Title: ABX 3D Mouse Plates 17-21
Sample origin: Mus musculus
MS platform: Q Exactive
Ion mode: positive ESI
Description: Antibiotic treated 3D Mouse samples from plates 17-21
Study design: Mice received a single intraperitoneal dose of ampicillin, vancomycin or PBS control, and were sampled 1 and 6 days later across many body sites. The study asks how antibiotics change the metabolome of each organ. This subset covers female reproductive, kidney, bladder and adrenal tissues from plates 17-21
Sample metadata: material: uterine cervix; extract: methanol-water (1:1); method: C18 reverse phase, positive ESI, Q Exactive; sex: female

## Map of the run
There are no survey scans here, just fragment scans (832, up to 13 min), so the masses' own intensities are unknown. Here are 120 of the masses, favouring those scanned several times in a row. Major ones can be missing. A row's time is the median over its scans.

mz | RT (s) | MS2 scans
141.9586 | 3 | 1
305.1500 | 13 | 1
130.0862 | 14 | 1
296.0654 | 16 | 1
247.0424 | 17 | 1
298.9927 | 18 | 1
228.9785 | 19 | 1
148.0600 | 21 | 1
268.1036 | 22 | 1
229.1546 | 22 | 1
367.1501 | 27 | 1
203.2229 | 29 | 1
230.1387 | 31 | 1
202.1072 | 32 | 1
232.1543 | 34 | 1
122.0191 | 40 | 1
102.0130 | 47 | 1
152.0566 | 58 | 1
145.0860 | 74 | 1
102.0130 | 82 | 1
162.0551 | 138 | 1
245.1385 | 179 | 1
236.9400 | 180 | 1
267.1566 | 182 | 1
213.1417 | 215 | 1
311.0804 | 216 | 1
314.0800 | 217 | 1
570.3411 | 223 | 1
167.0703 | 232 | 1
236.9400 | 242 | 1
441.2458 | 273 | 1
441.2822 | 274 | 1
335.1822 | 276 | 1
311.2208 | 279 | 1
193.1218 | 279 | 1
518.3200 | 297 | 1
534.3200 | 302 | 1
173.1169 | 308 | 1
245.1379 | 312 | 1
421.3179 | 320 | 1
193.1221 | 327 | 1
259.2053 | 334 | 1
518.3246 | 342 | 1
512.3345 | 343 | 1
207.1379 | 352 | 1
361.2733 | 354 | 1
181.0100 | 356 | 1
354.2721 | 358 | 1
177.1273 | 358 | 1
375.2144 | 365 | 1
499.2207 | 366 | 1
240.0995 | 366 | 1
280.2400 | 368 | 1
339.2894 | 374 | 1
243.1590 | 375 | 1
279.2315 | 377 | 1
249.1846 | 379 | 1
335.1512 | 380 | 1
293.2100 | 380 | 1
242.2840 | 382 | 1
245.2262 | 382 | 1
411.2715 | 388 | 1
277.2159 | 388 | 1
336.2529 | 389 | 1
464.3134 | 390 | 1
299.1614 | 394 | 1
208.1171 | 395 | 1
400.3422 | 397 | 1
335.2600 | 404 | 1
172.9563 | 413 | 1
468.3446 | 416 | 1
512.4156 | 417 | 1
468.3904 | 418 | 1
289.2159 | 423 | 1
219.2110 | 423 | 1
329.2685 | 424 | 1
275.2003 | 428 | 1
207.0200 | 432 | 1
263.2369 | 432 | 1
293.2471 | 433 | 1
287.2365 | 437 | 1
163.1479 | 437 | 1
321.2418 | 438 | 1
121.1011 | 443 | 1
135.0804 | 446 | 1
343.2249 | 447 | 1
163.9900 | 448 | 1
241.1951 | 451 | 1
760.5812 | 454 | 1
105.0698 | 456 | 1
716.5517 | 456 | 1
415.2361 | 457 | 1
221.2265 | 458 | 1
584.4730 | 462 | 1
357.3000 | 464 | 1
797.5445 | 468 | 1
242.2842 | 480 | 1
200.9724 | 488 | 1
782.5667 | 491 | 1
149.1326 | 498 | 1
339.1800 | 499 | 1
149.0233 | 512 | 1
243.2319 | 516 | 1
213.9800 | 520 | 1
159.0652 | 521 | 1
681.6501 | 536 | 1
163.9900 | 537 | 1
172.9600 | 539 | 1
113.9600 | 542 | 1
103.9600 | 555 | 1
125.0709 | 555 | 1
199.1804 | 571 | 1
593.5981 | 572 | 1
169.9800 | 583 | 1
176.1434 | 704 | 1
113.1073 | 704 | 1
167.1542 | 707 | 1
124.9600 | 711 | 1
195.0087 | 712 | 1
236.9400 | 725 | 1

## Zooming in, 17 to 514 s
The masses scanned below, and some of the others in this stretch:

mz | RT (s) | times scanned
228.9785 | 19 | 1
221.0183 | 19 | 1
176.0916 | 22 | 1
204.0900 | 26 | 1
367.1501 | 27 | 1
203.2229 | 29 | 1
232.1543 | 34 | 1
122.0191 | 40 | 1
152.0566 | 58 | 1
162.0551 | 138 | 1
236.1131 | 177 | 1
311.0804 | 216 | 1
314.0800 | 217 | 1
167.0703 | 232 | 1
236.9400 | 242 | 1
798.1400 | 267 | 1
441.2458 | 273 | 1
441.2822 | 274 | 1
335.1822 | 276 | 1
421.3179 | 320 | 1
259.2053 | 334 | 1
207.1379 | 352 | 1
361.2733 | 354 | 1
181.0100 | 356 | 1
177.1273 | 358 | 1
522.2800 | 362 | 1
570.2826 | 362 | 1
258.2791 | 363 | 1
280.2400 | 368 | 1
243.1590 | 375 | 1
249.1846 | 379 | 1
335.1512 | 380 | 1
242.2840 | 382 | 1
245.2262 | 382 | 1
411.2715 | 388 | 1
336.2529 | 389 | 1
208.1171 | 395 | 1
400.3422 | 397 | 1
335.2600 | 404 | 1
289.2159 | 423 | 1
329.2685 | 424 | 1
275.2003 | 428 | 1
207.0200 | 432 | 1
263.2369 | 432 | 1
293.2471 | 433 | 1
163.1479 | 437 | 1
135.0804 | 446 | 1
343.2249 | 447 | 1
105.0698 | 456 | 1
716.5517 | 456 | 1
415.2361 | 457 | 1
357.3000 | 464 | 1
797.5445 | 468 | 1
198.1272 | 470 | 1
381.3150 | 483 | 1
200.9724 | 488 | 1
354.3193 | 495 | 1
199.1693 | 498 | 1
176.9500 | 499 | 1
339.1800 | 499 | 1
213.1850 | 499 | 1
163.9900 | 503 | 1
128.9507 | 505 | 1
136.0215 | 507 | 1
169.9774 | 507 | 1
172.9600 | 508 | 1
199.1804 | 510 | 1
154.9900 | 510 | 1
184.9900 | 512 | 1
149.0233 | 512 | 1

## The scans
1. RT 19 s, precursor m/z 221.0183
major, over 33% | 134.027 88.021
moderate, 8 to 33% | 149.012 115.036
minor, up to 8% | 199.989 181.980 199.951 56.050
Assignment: Ion formula probably C5H11NaO6P+. This ion alone may not settle the call. Some main peaks are unassigned, so the spectrum may be mixed.

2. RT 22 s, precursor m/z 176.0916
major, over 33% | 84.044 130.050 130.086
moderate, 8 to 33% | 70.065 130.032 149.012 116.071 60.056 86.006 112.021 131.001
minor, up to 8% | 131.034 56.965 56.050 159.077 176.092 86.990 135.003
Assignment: Ion C7H14NO4+, likely [M+H]+ of C7H13NO4; structure open. Class: Carboxylic acids and derivatives.
Fragment ions: 176.092 C7H14NO4+ (precursor); 130.086 C6H12NO2+ (loss of CH2O2); 130.050 C5H8NO3+ (loss of C2H6O); 116.071 C5H10NO2+ (loss of C2H4O2); 84.044 C4H6NO+ (loss of C3H8O3); 70.065 C4H8N+; 56.050 C3H6N+
Ranked candidates for C7H13NO4 [M+H]+: Poly(gamma-ethyl L-glutamate), CCOC(=O)CCC(N)C(=O)O, p=47%; none of these, p=53%

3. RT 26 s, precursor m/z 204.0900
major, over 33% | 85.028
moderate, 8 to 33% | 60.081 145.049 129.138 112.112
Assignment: Fragments with one fitting formula: 112.112 C7H14N+, 60.081 C3H10N+.

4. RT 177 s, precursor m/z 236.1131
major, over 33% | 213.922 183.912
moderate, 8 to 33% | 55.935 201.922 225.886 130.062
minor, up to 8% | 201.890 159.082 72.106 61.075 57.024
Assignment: Reads as inorganic or metal-containing ion.

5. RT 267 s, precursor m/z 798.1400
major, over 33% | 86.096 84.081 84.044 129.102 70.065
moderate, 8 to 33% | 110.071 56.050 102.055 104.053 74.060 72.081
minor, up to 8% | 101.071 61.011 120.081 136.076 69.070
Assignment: Fragments with one fitting formula: 136.076 C8H10NO+, 129.102 C6H13N2O+, 120.081 C8H10N+, 110.071 C5H8N3+, 102.055 C4H8NO2+, 101.071 C4H9N2O+, 86.096 C5H12N+, 84.081 C5H10N+, 84.044 C4H6NO+, 74.060 C3H8NO+, 72.081 C4H10N+, 70.065 C4H8N+, 56.050 C3H6N+.

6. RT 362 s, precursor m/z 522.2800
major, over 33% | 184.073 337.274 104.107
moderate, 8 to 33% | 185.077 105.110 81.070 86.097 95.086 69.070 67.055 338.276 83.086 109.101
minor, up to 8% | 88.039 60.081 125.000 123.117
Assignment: Composition C22H46NNaO9P+; not identified further. This ion alone may not settle the call.
Fragment ions: 337.274 C21H37O3+; 123.117 C9H15+; 109.101 C8H13+; 104.107 C5H14NO+; 95.086 C7H11+; 88.039 C3H6NO2+; 86.097 C5H12N+; 83.086 C6H11+; 81.070 C6H9+; 69.070 C5H9+; 67.055 C5H7+; 60.081 C3H10N+

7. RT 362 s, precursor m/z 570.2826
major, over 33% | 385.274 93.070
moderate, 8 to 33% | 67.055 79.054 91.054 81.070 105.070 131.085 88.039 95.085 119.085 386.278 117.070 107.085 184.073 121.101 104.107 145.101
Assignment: Tentative: LPS 22:6 (C28H44NO9P, [M+H]+). Belongs to lysophosphatidylserine.
Fragment ions: 385.274 C25H37O3+; 145.101 C11H13+; 131.085 C10H11+; 121.101 C9H13+; 119.085 C9H11+; 117.070 C9H9+; 107.085 C8H11+; 105.070 C8H9+; 95.085 C7H11+; 93.070 C7H9+; 91.054 C7H7+

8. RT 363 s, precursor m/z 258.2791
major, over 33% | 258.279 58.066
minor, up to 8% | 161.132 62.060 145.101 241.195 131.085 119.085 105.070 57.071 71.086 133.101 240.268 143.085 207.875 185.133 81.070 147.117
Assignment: Composition C16H36NO+; not identified further.
Fragment ions: 258.279 C16H36NO+ (precursor); 81.070 C6H9+; 71.086 C5H11+; 62.060 C2H8NO+; 58.066 C3H8N+; 57.071 C4H9+

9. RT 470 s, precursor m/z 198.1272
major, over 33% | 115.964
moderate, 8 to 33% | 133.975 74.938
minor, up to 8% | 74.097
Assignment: Composition C14H16N+; not identified further. Some main peaks are unassigned, so the spectrum may be mixed.

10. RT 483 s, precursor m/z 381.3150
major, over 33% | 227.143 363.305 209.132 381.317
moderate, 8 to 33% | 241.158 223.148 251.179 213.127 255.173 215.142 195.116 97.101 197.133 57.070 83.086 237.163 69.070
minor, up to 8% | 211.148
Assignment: Composition C27H41O+; not identified further.
Fragment ions: 381.317 C27H41O+ (precursor); 363.305 C27H39+ (loss of H2O); 255.173 C18H23O+; 251.179 C19H23+; 241.158 C17H21O+; 227.143 C16H19O+; 223.148 C17H19+; 215.142 C15H19O+; 213.127 C15H17O+; 211.148 C16H19+; 209.132 C16H17+; 197.133 C15H17+; 195.116 C15H15+; 97.101 C7H13+; 83.086 C6H11+; 69.070 C5H9+; 57.070 C4H9+

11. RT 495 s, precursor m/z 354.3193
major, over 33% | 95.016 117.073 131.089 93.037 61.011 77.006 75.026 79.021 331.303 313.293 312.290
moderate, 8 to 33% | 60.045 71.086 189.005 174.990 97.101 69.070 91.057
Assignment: Fragments with one fitting formula: 97.101 C7H13+, 71.086 C5H11+, 69.070 C5H9+, 60.045 C2H6NO+.

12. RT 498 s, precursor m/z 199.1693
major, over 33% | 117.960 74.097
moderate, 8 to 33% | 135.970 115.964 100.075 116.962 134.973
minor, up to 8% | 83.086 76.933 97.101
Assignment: Ion C12H23O2+, likely [M+H]+ of C12H22O2; structure open. Some main peaks are unassigned, so the spectrum may be mixed.

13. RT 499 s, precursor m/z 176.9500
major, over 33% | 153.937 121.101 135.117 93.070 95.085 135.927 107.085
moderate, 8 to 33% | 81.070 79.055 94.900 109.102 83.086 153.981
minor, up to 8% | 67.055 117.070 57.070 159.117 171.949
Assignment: Reads as inorganic or metal-containing ion. This scan alone may not settle the call.

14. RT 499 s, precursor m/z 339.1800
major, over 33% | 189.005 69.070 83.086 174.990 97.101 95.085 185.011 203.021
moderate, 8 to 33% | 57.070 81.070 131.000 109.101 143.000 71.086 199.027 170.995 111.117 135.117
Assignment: Ion formula probably C18H27O6+. This spectrum alone may not be enough to confirm it.
Fragment ions: 135.117 C10H15+; 111.117 C8H15+; 109.101 C8H13+; 97.101 C7H13+; 95.085 C7H11+; 83.086 C6H11+; 81.070 C6H9+; 71.086 C5H11+; 69.070 C5H9+; 57.070 C4H9+
Ranked candidates for C18H26O6 [M+H]+: bis(3-hydroxy-2,2-dimethylpropyl) benzene-1,4-dicarboxylate, CC(C)(CO)COC(=O)c1ccc(C(=O)OCC(C)(C)CO)cc1, p=16%; bis(5-hydroxypentyl) benzene-1,4-dicarboxylate, O=C(OCCCCCO)c1ccc(C(=O)OCCCCCO)cc1, p=10%; none of these, p=74%

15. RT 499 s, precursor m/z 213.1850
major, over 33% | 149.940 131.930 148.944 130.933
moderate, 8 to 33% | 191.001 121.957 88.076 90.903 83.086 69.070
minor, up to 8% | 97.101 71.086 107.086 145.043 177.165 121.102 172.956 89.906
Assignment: Ion formula probably C13H25O2+. Some main peaks are unassigned, so the spectrum may be mixed.

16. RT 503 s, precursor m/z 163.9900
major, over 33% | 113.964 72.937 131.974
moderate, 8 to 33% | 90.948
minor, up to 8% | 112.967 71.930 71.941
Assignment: Reads as inorganic or metal-containing ion.

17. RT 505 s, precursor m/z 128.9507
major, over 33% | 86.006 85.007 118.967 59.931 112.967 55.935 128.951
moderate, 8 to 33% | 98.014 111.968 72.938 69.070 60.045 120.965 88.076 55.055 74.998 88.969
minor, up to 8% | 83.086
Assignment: Reads as inorganic or metal-containing ion. This scan alone may not settle the call.

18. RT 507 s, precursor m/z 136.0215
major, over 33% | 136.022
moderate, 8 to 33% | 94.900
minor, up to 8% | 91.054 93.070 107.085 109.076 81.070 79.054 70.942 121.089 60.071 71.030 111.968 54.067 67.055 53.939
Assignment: Reads as inorganic or metal-containing ion. This scan alone may not settle the call.

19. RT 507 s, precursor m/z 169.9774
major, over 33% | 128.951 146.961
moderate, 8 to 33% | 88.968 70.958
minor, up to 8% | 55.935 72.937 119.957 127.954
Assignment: Reads as inorganic or metal-containing ion.

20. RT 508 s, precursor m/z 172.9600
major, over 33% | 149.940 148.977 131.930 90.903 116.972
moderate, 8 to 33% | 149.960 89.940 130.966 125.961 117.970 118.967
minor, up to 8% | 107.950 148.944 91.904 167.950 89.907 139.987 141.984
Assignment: Reads as inorganic or metal-containing ion.

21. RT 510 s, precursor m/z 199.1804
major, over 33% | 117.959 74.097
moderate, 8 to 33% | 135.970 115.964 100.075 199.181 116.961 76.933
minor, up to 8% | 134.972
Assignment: Ion C11H23N2O+, likely [M+H]+ of C11H22N2O; structure open. Some main peaks are unassigned, so the spectrum may be mixed.

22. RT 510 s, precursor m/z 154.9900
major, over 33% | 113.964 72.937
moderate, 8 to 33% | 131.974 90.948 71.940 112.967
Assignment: Reads as inorganic or metal-containing ion.

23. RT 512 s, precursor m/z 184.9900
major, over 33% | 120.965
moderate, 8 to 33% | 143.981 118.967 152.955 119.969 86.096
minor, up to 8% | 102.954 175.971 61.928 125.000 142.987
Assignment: Reads as inorganic or metal-containing ion.

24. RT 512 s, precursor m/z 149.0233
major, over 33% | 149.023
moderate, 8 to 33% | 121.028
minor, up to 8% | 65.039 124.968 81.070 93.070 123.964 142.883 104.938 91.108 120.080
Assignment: Neutral losses: CO to 121.028. Ranked ion formulas (unconfirmed): C8H5O3+, score 0.78. The first would be C8H4O3 as [M+H]+. If C8H5O3+: fragment formulas: 121.028 C7H5O2+, 65.039 C5H5+.

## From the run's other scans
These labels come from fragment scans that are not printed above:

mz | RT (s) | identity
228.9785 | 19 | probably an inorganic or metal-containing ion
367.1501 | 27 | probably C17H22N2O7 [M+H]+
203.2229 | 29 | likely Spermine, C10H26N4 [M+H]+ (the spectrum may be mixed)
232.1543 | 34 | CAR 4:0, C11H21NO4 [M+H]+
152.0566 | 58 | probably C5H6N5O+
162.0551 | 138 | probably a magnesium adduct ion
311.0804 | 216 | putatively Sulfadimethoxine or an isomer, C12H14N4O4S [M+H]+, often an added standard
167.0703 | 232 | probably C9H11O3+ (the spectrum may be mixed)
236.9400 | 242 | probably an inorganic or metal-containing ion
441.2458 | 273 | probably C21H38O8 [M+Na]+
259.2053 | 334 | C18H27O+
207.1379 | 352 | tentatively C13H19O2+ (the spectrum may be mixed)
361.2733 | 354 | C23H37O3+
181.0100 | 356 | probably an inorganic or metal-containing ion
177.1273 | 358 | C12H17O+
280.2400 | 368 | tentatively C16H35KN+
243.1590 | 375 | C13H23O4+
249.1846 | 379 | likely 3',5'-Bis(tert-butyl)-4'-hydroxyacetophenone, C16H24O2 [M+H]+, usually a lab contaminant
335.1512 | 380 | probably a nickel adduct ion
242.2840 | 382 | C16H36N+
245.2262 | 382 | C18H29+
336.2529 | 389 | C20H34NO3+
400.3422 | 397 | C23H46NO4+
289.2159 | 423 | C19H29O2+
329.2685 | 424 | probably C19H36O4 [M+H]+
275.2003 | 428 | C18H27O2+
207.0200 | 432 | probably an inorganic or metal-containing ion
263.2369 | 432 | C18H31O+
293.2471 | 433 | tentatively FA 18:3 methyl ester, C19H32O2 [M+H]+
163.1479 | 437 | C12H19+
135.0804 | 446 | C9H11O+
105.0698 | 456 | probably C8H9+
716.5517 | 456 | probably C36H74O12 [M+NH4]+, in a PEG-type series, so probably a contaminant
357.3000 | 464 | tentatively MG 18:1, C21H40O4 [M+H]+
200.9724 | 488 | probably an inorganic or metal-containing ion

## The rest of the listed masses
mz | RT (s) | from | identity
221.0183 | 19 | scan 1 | tentatively C5H11NaO6P+ (the spectrum may be mixed)
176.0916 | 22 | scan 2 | probably C7H13NO4 [M+H]+
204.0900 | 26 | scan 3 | not assigned
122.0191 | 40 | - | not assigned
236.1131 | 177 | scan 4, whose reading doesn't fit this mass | not assigned
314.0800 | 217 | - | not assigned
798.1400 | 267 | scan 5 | not assigned
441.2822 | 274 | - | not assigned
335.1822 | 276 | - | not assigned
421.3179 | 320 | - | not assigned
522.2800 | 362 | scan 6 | probably C22H46NNaO9P+
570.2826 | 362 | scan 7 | tentatively LPS 22:6 or an isomer, C28H44NO9P [M+H]+
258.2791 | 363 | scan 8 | C16H36NO+
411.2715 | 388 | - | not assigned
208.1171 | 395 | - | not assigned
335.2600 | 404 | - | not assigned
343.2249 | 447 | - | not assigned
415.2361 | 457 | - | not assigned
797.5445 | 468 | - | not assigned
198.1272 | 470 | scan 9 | probably C14H16N+ (the spectrum may be mixed)
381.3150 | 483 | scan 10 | C27H41O+
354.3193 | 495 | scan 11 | not assigned
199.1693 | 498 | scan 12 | probably C12H22O2 [M+H]+ (the spectrum may be mixed)
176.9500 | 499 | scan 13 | probably an inorganic or metal-containing ion
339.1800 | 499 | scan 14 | tentatively C18H27O6+
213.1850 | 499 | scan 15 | tentatively C13H25O2+ (the spectrum may be mixed)
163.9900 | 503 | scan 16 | probably an inorganic or metal-containing ion
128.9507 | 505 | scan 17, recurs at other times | probably an inorganic or metal-containing ion (perhaps background, or a peak's tail)
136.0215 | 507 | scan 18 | probably an inorganic or metal-containing ion
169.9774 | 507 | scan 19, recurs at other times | probably an inorganic or metal-containing ion (perhaps background, or a peak's tail)
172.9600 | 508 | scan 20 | probably an inorganic or metal-containing ion
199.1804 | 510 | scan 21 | probably C11H22N2O [M+H]+ (the spectrum may be mixed)
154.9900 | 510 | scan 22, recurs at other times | probably an inorganic or metal-containing ion (perhaps background, or a peak's tail)
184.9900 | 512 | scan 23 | probably an inorganic or metal-containing ion
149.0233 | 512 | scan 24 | not assigned